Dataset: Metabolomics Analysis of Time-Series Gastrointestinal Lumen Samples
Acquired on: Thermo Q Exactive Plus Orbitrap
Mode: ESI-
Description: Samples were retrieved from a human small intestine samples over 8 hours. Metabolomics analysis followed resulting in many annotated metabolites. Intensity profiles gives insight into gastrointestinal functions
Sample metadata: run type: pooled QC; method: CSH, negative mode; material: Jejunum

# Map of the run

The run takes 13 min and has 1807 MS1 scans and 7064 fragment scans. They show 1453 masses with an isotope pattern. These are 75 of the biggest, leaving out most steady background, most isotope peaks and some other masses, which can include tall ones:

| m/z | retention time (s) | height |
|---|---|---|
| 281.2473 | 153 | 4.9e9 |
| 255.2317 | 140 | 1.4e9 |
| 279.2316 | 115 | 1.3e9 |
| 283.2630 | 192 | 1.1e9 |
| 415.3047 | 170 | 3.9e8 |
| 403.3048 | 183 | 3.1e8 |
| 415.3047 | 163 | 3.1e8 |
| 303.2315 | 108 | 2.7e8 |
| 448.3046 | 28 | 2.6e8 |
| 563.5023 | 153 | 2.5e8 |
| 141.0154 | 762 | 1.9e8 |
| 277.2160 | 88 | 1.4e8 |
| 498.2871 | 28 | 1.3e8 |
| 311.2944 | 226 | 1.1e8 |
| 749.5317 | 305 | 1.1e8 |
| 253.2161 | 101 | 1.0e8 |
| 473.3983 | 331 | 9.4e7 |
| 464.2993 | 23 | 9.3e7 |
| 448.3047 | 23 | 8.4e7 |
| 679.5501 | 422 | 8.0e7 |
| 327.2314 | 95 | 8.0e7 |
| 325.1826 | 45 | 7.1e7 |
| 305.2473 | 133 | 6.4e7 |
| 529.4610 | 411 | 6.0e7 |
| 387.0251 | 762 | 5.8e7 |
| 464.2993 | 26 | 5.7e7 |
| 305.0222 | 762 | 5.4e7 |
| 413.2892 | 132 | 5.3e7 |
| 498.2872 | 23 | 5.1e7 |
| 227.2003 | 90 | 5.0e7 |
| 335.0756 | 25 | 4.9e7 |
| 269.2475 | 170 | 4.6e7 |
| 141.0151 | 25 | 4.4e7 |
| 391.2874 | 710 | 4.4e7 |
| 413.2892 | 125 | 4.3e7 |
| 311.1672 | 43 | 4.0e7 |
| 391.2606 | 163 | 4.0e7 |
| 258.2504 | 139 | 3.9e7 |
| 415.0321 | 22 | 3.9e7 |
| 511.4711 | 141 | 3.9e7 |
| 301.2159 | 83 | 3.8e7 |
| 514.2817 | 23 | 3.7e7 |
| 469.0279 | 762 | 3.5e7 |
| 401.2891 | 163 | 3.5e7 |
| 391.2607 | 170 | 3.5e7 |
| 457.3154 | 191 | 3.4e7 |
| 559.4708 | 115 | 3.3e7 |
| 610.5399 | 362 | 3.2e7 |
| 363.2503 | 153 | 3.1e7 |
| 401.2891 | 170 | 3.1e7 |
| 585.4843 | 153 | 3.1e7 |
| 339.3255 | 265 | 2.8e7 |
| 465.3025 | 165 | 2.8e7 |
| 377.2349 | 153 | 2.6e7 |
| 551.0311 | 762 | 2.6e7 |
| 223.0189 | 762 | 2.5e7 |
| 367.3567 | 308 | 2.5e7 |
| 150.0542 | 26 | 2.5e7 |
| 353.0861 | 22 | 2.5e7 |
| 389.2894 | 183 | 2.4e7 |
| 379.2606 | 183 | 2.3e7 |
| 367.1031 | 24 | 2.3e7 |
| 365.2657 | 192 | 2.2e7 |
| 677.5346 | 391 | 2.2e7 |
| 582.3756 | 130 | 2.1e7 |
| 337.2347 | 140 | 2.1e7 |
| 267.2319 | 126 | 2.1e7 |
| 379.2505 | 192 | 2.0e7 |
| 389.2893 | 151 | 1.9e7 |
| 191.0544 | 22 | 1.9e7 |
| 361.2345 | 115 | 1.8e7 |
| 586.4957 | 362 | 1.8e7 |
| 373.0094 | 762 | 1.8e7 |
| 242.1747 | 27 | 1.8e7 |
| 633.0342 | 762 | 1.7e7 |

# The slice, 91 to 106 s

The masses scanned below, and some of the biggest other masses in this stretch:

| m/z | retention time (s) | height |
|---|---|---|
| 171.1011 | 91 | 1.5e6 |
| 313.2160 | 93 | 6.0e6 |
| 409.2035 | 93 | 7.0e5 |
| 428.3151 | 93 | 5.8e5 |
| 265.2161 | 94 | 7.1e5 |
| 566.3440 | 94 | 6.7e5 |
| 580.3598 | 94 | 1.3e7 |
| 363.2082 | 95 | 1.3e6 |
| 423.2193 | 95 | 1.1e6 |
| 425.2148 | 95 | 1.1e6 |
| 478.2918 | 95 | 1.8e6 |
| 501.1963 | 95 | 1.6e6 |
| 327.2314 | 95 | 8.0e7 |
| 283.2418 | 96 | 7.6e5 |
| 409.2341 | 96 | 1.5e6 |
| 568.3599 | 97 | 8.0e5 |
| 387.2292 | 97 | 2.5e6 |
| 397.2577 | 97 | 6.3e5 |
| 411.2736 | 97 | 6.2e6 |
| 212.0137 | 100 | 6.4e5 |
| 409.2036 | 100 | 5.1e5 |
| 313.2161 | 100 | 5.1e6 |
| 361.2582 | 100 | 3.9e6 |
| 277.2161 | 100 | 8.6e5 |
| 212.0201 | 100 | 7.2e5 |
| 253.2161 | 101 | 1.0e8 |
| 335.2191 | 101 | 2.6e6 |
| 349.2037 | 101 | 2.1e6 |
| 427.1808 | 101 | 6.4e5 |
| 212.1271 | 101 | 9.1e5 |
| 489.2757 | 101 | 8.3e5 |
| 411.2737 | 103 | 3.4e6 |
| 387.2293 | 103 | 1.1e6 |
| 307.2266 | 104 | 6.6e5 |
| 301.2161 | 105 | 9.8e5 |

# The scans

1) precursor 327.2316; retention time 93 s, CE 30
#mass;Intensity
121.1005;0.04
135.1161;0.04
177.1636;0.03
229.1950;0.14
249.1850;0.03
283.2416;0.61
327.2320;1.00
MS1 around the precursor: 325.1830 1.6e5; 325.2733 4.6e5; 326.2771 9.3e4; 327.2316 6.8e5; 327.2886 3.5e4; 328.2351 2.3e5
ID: Composition C22H31O2-; not identified further. (p = 1.00). Likely class: Fatty Acyls.
Fragment ions:
  135.1161: C10H15-
  177.1636: C13H21-
  229.1950: C17H25- (C5H6O2 lost)
  249.1850: C16H25O2- (C6H6 lost)
  283.2416: C21H31- (CO2 lost)
  327.2320: precursor

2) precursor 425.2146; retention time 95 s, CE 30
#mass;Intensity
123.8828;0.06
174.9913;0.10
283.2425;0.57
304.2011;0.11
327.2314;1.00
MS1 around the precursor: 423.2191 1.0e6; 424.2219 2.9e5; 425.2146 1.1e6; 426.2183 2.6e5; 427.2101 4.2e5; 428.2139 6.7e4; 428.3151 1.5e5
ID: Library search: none. Candidate ion formulas, none certain: C26H33O3S- 0.23.

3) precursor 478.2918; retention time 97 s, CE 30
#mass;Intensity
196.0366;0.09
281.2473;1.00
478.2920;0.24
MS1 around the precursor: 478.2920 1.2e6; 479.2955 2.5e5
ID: lysophosphatidylethanolamine; LPE 18:1; C23H46NO7P; [M-H]-. Double-bond position and branching are not determined.
Fragment ions:
  196.0366: C5H11NO5P-
  281.2473: C18H33O2-
  478.2920: precursor

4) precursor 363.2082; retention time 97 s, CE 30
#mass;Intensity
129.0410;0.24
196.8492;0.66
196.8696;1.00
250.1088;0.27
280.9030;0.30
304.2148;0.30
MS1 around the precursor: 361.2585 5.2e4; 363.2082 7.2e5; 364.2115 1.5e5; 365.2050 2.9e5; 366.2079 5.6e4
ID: Comes out with scan 1, and together they fit one molecule, C22H32O2, as [M-H]- there and [M+Cl]- here. So this ion is probably C22H32ClO2-.

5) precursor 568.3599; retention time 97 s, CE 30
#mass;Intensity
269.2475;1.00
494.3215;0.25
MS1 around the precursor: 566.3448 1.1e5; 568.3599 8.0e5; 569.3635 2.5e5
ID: Composition C27H55NO9P-; not identified further. (p = 0.99).
Fragment ions:
  269.2475: C17H33O2-
  494.3215: C24H49NO7P- (C3H6O2 lost)

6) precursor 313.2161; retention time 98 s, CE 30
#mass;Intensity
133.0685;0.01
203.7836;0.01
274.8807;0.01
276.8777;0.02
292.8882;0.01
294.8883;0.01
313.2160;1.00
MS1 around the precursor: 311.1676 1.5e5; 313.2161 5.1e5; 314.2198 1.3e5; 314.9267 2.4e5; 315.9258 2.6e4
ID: Tentative composition C21H29O2-. A better scan would help confirm this.

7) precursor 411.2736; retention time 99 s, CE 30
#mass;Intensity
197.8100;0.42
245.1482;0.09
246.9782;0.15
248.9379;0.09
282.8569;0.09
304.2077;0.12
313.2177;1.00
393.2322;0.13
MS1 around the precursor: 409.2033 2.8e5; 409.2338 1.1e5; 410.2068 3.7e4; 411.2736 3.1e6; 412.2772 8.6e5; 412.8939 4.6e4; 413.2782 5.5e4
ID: Tentative composition C23H39O6-. A better scan would help confirm this.

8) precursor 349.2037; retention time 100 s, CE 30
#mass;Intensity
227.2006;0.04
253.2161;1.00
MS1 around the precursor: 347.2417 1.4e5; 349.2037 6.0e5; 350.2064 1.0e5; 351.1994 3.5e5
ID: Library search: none. Candidate ion formulas, none certain: C17H33O5S- 0.11.

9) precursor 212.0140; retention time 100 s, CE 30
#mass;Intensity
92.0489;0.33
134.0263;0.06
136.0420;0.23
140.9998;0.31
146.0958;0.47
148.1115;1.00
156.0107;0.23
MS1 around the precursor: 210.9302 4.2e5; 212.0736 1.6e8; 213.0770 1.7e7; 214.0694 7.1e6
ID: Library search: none. No confident formula. The spectrum may be mixed.

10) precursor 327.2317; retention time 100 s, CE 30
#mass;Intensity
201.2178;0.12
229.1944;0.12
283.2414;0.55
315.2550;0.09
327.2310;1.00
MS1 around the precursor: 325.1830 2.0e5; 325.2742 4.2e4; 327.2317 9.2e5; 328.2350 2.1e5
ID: A weak lead: FA 22:6, C22H32O2, [M-H]-. (p = 0.60).
Fragment ions:
  229.1944: C17H25- (C5H6O2 lost)
  283.2414: C21H31- (CO2 lost)
  327.2310: precursor

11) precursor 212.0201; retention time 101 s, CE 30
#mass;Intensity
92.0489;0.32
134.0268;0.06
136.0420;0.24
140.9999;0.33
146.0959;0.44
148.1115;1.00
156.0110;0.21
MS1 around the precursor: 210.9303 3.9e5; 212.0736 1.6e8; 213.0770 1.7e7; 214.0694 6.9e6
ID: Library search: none. No confident formula. The spectrum may be mixed.

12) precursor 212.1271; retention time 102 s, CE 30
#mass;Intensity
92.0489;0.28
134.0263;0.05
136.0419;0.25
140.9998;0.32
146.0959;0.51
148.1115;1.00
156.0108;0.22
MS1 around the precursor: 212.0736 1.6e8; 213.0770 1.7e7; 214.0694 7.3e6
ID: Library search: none. No confident formula. Neutral losses: CH2O2 + H2O to 148.1115. The spectrum may be mixed.

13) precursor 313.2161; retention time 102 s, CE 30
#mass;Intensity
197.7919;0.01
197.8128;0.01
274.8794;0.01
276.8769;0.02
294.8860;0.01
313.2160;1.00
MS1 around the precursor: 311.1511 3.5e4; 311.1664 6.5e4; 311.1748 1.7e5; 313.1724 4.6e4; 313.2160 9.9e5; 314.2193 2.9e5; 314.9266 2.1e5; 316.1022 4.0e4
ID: Tentative composition C21H29O2-.

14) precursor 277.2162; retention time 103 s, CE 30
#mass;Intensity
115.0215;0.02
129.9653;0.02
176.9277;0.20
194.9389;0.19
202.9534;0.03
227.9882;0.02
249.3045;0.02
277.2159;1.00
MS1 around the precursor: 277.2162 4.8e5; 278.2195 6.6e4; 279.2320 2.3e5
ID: Tentative composition C18H29O2-.

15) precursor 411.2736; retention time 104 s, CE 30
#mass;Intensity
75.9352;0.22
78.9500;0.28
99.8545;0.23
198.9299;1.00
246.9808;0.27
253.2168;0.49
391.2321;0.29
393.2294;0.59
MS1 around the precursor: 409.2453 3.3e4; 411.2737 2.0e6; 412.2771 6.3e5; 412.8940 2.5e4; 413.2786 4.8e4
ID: Tentative composition C23H39O6-. A better scan would help confirm this. Much of the strong signal is not assigned to this ion.

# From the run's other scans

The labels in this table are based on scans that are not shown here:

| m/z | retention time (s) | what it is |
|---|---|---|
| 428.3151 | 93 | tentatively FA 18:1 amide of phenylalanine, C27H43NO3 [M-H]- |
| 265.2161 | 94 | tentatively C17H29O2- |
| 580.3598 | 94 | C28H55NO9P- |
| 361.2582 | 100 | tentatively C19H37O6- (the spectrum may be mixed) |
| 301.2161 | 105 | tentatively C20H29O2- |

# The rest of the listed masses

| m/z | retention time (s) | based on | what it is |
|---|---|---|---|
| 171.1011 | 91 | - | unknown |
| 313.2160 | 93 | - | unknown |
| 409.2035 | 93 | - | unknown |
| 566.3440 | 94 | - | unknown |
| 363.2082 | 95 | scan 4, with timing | probably [M+Cl]- of the molecule that gives 327.2314 (tentatively FA 22:6) |
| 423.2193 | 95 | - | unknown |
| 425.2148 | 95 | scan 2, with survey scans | probably an isotope peak of 423.2193 |
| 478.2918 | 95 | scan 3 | LPE 18:1, C23H46NO7P [M-H]- |
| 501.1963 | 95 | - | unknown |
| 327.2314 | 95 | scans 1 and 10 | tentatively FA 22:6, C22H32O2 [M-H]- |
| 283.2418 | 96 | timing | probably an in-source fragment of the molecule that gives 327.2314 (tentatively FA 22:6) |
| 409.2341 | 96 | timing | probably [M-H+CH3COONa]- of the molecule that gives 327.2314 (tentatively FA 22:6) |
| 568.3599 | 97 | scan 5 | C27H55NO9P- |
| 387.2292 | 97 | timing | probably [M+Cl]- of the molecule that gives 411.2736 (tentatively C21H36O4) |
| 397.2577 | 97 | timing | probably [M+HCOO]- of the molecule that gives 411.2736 (tentatively C21H36O4) |
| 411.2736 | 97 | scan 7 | tentatively C23H39O6-, which with 397.2577 and 387.2292 fits [M+CH3COO]- of C21H36O4 |
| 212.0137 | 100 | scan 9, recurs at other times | unknown (perhaps background, or a peak's tail) |
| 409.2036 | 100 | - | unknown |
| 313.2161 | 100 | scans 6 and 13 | tentatively C21H29O2- |
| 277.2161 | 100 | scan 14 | tentatively C18H29O2- |
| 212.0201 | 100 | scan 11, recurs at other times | unknown (perhaps background, or a peak's tail) |
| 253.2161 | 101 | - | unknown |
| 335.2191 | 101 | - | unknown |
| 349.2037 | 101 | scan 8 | unknown |
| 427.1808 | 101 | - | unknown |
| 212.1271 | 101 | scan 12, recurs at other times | unknown (perhaps background, or a peak's tail) |
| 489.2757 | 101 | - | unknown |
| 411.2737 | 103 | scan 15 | tentatively C23H39O6- (the spectrum may be mixed) |
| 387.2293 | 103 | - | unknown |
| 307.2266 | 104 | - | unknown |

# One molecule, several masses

- At 95 s, 4 masses probably come from one molecule, tentatively FA 22:6 (C22H32O2): 327.2314 [M-H]-, 363.2082 [M+Cl]-, 409.2341 [M-H+CH3COONa]- and 283.2418 fragment.
- At 97 s, 3 masses probably come from one molecule, C21H36O4: 411.2736 [M+CH3COO]-, 397.2577 [M+HCOO]- and 387.2292 [M+Cl]-.